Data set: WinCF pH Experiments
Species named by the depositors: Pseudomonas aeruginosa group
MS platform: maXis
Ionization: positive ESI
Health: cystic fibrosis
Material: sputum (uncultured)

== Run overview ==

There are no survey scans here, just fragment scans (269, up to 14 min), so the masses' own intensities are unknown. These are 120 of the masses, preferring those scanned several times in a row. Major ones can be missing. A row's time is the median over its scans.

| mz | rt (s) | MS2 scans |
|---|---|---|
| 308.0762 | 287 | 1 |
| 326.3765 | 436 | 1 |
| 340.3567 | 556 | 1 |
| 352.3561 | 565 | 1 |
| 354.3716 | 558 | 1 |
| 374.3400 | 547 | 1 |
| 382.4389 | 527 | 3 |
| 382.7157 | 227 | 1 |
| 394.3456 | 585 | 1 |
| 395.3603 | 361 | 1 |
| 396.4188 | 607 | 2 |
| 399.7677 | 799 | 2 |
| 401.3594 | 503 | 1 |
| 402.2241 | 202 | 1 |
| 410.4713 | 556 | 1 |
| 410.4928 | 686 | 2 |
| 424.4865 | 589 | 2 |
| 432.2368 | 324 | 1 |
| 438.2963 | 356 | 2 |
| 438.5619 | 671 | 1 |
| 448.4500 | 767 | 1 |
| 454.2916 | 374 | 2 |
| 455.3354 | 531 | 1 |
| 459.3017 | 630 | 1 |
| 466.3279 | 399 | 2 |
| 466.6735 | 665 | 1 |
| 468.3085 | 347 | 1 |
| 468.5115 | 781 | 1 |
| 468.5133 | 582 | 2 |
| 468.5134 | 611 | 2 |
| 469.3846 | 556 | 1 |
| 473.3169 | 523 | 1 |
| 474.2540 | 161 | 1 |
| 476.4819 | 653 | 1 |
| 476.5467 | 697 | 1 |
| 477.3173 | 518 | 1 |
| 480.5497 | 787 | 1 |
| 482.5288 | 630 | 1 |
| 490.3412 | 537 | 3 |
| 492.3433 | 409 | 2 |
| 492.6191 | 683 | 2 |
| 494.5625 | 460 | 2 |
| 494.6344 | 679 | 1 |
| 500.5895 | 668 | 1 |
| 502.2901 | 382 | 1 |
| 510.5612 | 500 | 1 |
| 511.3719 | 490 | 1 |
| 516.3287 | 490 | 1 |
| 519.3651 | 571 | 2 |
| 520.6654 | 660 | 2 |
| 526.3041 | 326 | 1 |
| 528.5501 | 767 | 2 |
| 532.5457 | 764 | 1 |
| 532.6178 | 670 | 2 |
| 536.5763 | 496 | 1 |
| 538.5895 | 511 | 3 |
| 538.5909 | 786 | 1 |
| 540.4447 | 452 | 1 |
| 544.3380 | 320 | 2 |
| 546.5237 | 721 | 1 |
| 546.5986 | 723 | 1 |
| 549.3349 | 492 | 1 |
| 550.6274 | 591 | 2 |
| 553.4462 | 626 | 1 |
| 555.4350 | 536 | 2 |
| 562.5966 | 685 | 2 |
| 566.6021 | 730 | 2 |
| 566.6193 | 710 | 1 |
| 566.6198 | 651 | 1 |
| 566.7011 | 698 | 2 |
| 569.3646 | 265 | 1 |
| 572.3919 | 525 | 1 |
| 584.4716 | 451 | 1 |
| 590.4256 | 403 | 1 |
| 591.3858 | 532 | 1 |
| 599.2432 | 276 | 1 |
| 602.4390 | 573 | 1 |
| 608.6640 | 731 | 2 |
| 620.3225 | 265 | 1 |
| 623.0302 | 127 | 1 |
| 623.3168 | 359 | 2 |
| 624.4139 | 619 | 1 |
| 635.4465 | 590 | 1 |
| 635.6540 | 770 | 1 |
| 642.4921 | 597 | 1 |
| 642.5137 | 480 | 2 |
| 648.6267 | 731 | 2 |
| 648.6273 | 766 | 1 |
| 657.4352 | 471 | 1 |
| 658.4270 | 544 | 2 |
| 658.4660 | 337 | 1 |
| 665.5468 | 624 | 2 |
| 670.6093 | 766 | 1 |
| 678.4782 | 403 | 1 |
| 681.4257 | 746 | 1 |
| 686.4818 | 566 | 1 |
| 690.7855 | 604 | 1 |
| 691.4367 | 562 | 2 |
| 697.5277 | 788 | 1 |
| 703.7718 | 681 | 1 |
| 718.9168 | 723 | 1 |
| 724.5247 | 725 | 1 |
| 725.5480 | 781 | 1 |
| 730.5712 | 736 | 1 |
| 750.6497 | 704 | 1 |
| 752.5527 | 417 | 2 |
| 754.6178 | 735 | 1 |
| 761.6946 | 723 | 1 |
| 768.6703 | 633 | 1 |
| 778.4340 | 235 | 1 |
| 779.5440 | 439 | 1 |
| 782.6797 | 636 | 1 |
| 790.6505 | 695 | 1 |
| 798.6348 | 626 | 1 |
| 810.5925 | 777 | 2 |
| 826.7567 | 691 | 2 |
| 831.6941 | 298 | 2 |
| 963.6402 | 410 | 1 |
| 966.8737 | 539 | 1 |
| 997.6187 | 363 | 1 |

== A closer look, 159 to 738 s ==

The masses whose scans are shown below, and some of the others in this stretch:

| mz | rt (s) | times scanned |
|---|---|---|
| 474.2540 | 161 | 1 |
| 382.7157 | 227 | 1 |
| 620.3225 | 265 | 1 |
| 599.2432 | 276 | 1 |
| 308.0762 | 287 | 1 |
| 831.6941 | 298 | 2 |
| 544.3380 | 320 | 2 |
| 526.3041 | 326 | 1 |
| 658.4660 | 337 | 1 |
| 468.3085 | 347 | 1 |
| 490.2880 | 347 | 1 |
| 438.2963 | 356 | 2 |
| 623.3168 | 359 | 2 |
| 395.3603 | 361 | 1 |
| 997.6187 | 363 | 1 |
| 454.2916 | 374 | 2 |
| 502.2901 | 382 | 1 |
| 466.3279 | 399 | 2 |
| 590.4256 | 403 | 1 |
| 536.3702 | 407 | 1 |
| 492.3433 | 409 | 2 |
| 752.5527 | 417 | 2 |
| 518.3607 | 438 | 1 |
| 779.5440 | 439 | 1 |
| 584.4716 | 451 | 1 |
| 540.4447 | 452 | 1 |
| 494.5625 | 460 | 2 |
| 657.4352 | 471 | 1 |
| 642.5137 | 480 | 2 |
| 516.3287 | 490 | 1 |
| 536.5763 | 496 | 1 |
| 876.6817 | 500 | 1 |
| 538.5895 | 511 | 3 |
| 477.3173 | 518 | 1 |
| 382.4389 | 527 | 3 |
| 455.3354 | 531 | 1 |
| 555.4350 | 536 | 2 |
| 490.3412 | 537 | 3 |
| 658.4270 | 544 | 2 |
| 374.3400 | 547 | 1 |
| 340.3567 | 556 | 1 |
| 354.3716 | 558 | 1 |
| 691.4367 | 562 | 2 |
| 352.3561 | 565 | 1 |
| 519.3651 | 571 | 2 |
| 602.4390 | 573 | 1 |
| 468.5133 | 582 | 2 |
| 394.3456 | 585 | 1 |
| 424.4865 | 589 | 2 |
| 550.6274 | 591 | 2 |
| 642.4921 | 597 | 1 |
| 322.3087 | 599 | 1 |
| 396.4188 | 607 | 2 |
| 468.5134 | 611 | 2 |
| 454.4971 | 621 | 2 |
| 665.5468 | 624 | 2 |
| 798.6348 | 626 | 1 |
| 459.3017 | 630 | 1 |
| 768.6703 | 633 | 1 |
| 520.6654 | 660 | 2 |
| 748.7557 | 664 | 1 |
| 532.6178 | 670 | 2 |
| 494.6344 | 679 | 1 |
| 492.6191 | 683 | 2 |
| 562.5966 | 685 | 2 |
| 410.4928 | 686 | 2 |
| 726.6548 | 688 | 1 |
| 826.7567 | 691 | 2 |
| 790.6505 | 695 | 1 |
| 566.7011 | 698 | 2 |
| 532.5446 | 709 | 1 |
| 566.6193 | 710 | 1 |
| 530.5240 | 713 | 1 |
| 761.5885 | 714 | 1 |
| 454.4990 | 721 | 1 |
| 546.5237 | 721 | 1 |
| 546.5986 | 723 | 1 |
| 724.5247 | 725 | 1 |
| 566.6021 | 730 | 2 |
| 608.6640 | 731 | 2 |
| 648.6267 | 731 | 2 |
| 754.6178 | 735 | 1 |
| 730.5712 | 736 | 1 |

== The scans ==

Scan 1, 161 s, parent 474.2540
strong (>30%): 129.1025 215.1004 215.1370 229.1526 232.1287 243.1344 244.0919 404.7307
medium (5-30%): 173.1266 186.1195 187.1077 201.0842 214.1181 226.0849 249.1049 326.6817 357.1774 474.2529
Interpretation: Low-mass fragments fit 129.1025 C6H13N2O+. No confident formula. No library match.

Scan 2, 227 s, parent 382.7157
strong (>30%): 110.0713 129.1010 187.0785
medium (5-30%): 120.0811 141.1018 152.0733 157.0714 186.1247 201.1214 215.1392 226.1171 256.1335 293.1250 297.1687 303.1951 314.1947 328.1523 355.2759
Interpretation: Low-mass fragments fit 120.0811 C8H10N+. No confident formula. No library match.

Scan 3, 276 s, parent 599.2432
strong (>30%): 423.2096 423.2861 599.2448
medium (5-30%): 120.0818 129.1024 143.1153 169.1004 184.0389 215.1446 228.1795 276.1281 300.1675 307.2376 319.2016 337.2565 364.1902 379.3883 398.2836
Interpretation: Mass differences fit C6H8O6 to 423.2096. Low-mass fragments fit 169.1004 C13H13+, 129.1024 C6H13N2O+. No confident formula. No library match.

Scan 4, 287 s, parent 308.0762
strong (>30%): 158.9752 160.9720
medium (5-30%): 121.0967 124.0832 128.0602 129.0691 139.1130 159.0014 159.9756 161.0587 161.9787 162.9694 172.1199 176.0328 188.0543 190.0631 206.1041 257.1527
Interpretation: Low-mass fragments fit 121.0967 C4H13N2O2+. No confident formula. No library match.

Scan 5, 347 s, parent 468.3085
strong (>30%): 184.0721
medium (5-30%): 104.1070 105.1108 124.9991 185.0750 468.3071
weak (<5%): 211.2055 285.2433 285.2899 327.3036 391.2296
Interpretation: LPC 14:0, C22H46NO7P, [M+H]+; lysophosphatidylcholine by its class-specific fragments.
Fragment ions:
104.1070 C5H14NO+
124.9991 C2H6O4P+
184.0721 C5H15NO4P+
468.3071 C22H47NO7P+ precursor

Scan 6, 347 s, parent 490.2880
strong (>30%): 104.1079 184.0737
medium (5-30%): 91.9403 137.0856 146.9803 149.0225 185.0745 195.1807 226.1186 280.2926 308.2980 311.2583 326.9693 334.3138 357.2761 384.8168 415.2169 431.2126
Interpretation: Elutes with scan 5, and the two masses fit one molecule, C22H46NO7P, as [M+H]+ there and [M+Na]+ here. The ion is then C22H46NNaO7P+.
Fragment ions:
104.1079 C5H14NO+
149.0225 C8H5O3+
311.2583 C19H35O3+

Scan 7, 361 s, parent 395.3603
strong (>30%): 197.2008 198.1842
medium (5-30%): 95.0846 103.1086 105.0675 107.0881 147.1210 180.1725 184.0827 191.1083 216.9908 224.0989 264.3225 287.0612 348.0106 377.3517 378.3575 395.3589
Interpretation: No confident formula. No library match.

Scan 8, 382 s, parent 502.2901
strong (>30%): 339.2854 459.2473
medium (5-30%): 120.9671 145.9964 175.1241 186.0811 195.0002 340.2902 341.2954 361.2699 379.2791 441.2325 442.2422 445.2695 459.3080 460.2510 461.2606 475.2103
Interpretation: Ion formula C23H46NNaO7P+; adduct and structure open. (p = 1.00). Likely class: Glycerophospholipids.
Fragment ions:
339.2854 C19H40NaO3+
361.2699 C21H38NaO3+
379.2791 C21H40NaO4+
459.2473 C21H41NaO7P+ loss of C2H5N
461.2606 C21H43NaO7P+ loss of C2H3N

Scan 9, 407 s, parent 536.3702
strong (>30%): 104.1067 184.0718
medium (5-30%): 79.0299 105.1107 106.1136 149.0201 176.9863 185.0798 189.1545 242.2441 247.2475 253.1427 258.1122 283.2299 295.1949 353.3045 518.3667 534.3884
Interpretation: [M+H]+ of LPC 19:1, C27H54NO7P (rule-based lipid annotation).
Fragment ions:
104.1067 C5H14NO+
185.0798 C9H13O4+
253.1427 C14H21O4+
283.2299 C20H29N+•
353.3045 C22H41O3+

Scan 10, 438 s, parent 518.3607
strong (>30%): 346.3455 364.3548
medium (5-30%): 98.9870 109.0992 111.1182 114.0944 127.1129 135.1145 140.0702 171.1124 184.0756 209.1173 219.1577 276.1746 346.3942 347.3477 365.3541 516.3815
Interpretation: No confident formula. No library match.

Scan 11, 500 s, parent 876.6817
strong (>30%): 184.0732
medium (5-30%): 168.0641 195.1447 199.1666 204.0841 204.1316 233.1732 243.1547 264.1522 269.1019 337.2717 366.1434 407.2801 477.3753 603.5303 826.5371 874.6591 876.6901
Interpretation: [M+H]+ of PC O-44:6, C52H94NO7P (rule-based lipid annotation).
Fragment ions:
184.0732 C5H15NO4P+
233.1732 C12H25O4+
337.2717 C21H37O3+
603.5303 C39H71O4+
876.6901 C52H95NO7P+ precursor

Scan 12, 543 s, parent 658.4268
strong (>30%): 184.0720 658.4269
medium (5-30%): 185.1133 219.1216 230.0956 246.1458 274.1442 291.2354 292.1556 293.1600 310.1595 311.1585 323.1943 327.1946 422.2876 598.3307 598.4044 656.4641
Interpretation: Mass differences fit C2H4O2 to 598.4044. No confident formula. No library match.

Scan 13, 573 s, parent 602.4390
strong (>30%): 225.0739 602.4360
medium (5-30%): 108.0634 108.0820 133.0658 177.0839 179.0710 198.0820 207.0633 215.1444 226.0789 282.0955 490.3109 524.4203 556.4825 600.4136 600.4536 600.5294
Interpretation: No confident formula. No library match.

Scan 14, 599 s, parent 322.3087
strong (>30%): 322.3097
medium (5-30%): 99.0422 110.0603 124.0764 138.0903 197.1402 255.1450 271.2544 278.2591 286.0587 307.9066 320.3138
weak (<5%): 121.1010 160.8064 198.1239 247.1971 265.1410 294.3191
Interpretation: Low-mass fragments fit 121.1010 C9H13+, 110.0603 C6H8NO+. Ranked ion formulas (unconfirmed): C21H40NO+ 0.15. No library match.

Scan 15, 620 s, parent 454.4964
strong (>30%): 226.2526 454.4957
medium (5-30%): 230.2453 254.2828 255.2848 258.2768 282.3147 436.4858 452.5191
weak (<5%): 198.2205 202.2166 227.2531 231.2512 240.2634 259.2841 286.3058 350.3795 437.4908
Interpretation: Likely formula C30H63NO ([M+H]+, ion C30H64NO+). (p = 0.92). Likely class: Organonitrogen compounds.
Fragment ions:
198.2205 C13H28N+
202.2166 C12H28NO+
226.2526 C15H32N+
254.2828 C17H36N+
282.3147 C19H40N+
436.4858 C30H62N+ loss of H2O
454.4957 C30H64NO+ precursor
Chance of each structure for C30H63NO [M+H]+:
N-tetradecylhexadecan-1-amine oxide, CCCCCCCCCCCCCCCC[NH+]([O-])CCCCCCCCCCCCCC (0.27)
CCCCCCCCCCCCCCCCCC[NH+]([O-])CCCCCCCCCCCC (in silico) (0.03)
not listed (0.70)

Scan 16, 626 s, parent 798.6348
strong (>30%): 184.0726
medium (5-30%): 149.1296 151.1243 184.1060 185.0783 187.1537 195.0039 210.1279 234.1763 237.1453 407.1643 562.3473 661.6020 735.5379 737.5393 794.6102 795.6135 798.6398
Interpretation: Level 3: PC O-38:3 | C46H88NO7P | [M+H]+.
Fragment ions:
184.0726 C5H15NO4P+
195.0039 C5H8O6P+
210.1279 C15H16N+
798.6398 C46H89NO7P+ precursor

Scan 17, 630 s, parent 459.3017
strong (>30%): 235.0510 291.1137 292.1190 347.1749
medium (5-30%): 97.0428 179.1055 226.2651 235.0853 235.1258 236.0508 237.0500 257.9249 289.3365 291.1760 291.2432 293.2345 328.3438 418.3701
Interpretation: Likely formula C28H43O3P ([M+H]+, ion C28H44O3P+). (p = 0.85). Likely class: Benzene and substituted derivatives. A better scan would help confirm this.
Fragment ions:
235.0510 C12H12O3P+
291.1137 C16H20O3P+
347.1749 C20H28O3P+
Chance of each structure for C28H43O3P [M+H]+:
bis(2,4-ditert-butylphenyl) hydrogen phosphite, CC(C)(C)c1ccc(OP(O)Oc2ccc(C(C)(C)C)cc2C(C)(C)C)c(C(C)(C)C)c1 (0.44)
bis(3,5-ditert-butylphenyl) hydrogen phosphite, CC(C)(C)c1cc(OP(O)Oc2cc(C(C)(C)C)cc(C(C)(C)C)c2)cc(C(C)(C)C)c1 (0.03)
bis(3,4-ditert-butylphenyl) hydrogen phosphite, CC(C)(C)c1ccc(OP(O)Oc2ccc(C(C)(C)C)c(C(C)(C)C)c2)cc1C(C)(C)C (0.03)
not listed (0.50)

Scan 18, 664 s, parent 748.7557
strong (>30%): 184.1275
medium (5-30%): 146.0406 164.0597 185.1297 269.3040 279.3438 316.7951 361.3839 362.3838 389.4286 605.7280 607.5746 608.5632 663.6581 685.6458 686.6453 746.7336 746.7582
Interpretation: No confident formula. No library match.

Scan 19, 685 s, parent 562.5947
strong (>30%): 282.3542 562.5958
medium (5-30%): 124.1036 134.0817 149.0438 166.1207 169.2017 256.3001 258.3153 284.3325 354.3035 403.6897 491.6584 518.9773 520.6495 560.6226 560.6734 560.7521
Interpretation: Low-mass fragments fit 134.0817 C5H12NO3+. No confident formula. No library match.

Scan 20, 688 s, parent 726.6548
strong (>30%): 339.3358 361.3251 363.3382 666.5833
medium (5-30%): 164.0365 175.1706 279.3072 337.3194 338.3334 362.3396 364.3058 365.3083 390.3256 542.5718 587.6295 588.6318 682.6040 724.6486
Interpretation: No confident formula. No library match.

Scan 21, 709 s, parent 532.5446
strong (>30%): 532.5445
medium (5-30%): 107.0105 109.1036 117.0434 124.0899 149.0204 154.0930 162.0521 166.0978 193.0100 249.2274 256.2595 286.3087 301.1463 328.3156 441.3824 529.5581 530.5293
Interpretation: Best ion formula, uncertain: C34H71NNaO+. This ion alone may not settle the call. Much of the strong signal is not assigned to this ion.

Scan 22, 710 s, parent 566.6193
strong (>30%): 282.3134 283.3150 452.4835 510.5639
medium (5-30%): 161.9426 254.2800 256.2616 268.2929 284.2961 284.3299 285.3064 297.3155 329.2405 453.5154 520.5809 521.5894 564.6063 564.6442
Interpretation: Best ion formula, uncertain: C38H80NO+. A better scan would help confirm this.

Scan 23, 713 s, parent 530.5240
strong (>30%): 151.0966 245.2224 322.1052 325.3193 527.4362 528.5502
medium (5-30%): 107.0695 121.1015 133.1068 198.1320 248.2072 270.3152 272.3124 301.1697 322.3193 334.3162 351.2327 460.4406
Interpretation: Low-mass fragments fit 121.1015 C9H13+, 107.0695 C4H11O3+. No confident formula. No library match.

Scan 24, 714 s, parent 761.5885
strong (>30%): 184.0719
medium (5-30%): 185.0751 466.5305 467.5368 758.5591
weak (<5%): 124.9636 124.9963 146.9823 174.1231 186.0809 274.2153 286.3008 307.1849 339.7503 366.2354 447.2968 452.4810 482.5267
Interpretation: A weak lead: PC 34:1, C42H82NO8P, [M+H]+. The selected precursor is its M+1 isotope peak. (p = 0.60)

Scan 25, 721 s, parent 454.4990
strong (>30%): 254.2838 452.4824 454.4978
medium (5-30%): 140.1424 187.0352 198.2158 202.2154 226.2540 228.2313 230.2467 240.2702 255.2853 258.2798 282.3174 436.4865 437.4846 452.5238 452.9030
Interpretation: Best ion formula, uncertain: C30H64NO+.

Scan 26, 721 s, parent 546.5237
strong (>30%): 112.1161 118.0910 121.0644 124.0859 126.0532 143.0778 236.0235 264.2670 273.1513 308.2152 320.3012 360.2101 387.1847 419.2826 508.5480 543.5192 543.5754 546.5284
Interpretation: [M+H-H2O]+ of Cer 18:1;O2/18:1, C36H69NO3 (rule-based lipid annotation).
Fragment ions:
121.0644 C8H9O+
264.2670 C18H34N+
546.5284 C36H68NO2+ precursor

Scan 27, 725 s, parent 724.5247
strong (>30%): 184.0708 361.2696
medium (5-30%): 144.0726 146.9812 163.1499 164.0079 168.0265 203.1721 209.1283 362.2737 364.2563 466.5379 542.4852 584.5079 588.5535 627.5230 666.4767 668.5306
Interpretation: Best ion formula, uncertain: C41H75NO7P+. A better scan would help confirm this.

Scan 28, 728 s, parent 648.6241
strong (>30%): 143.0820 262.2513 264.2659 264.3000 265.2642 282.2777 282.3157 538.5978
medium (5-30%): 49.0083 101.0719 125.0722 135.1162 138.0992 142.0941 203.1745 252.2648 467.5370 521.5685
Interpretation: Best ion formula, uncertain: C42H82NO3+. A better scan would help confirm this. Much of the strong signal is not assigned to this ion.

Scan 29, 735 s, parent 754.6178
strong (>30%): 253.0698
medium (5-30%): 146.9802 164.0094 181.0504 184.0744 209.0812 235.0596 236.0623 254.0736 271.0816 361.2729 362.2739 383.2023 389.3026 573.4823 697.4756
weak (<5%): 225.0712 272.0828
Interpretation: Best ion formula, uncertain: C44H84NO8+.
Fragment ions:
146.9802 C3HNO6+•
181.0504 C9H9O4+
209.0812 C11H13O4+
235.0596 C12H11O5+
253.0698 C12H13O6+
271.0816 C12H15O7+
361.2729 C23H37O3+
389.3026 C25H41O3+

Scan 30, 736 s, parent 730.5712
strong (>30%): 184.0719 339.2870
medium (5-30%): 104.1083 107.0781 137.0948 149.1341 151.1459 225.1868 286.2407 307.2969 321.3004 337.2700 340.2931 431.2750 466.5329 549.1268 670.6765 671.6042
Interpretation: Best ion formula, uncertain: C41H81NO7P+. A better scan would help confirm this. (p = 0.89).
Fragment ions:
184.0719 C5H15NO4P+
339.2870 C21H39O3+
466.5329 C32H68N+

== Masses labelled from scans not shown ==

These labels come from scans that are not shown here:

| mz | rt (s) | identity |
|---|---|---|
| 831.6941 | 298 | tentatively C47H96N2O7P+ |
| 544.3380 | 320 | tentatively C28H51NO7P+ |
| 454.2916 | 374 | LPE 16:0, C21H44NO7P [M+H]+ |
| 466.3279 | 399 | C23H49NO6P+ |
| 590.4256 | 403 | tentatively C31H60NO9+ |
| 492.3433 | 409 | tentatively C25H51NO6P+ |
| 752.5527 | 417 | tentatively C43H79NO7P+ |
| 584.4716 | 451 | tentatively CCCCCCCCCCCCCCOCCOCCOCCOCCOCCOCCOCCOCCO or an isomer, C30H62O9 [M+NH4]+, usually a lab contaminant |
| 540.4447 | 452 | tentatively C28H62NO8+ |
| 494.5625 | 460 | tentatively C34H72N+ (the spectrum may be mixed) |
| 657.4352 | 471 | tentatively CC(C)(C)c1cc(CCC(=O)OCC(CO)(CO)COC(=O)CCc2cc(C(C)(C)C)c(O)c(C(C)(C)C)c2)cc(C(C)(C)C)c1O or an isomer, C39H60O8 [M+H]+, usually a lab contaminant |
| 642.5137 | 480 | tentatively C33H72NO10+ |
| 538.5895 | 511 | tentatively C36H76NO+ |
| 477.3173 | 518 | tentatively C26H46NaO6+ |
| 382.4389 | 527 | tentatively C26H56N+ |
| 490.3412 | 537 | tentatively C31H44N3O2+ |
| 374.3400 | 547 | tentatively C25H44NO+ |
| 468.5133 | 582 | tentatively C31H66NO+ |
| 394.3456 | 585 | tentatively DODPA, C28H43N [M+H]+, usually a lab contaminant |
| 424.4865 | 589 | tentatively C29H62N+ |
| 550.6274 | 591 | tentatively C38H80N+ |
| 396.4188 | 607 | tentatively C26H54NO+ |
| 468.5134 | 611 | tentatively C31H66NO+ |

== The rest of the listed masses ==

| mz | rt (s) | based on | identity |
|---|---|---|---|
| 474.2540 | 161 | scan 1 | unassigned |
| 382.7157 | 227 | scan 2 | unassigned |
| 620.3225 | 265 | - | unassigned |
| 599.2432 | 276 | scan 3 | unassigned |
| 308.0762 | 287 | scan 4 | unassigned |
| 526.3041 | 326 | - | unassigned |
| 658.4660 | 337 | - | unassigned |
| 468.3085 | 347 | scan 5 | LPC 14:0, C22H46NO7P [M+H]+ |
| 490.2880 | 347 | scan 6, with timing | probably [M+Na]+ of the molecule that gives 468.3085 (LPC 14:0) |
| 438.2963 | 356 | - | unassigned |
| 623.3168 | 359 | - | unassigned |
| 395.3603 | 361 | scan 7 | unassigned |
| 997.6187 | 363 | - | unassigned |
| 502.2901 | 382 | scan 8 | C23H46NNaO7P+ |
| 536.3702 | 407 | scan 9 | LPC 19:1, C27H54NO7P [M+H]+ |
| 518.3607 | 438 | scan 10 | unassigned |
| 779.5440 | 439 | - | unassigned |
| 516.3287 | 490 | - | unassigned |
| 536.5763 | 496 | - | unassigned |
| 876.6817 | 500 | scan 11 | PC O-44:6, C52H94NO7P [M+H]+ |
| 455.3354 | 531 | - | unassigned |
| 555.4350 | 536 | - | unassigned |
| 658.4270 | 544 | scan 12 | unassigned |
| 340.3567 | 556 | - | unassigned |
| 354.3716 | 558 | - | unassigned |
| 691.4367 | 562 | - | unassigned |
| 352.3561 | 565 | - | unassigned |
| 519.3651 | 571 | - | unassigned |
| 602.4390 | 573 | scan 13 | unassigned |
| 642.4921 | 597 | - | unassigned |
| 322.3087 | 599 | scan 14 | unassigned |
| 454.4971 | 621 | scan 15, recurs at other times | probably C30H63NO [M+H]+ (perhaps background, or a peak's tail) |
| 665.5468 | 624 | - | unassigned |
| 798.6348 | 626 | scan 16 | PC O-38:3, C46H88NO7P [M+H]+ |
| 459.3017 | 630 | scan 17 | probably C28H43O3P [M+H]+ |
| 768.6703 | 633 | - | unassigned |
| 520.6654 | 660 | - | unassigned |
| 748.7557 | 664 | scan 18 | unassigned |
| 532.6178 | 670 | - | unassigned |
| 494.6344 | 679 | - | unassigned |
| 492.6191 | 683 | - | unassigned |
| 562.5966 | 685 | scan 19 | unassigned |
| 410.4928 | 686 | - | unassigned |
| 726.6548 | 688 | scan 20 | unassigned |
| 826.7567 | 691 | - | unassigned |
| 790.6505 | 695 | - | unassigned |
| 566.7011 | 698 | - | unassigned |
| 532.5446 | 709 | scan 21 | tentatively C34H71NNaO+ (the spectrum may be mixed) |
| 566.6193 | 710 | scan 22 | tentatively C38H80NO+ |
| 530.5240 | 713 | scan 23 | unassigned |
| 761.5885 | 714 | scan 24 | perhaps an isotope peak of C42H83NO8P+ |
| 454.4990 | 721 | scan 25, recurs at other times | tentatively C30H64NO+ (perhaps background, or a peak's tail) |
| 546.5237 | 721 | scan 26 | Cer 18:1;O2/18:1, C36H69NO3 [M+H-H2O]+ |
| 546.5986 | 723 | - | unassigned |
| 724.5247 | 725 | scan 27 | tentatively C41H75NO7P+ |
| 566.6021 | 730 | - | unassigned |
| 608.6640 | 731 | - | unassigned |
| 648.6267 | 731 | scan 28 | tentatively C42H82NO3+ (the spectrum may be mixed) |
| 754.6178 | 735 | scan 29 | tentatively C44H84NO8+ |
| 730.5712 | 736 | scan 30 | tentatively C41H81NO7P+ |

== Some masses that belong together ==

- At 347 s, 2 masses probably come from one molecule, LPC 14:0 (C22H46NO7P): 468.3085 [M+H]+ and 490.2880 [M+Na]+.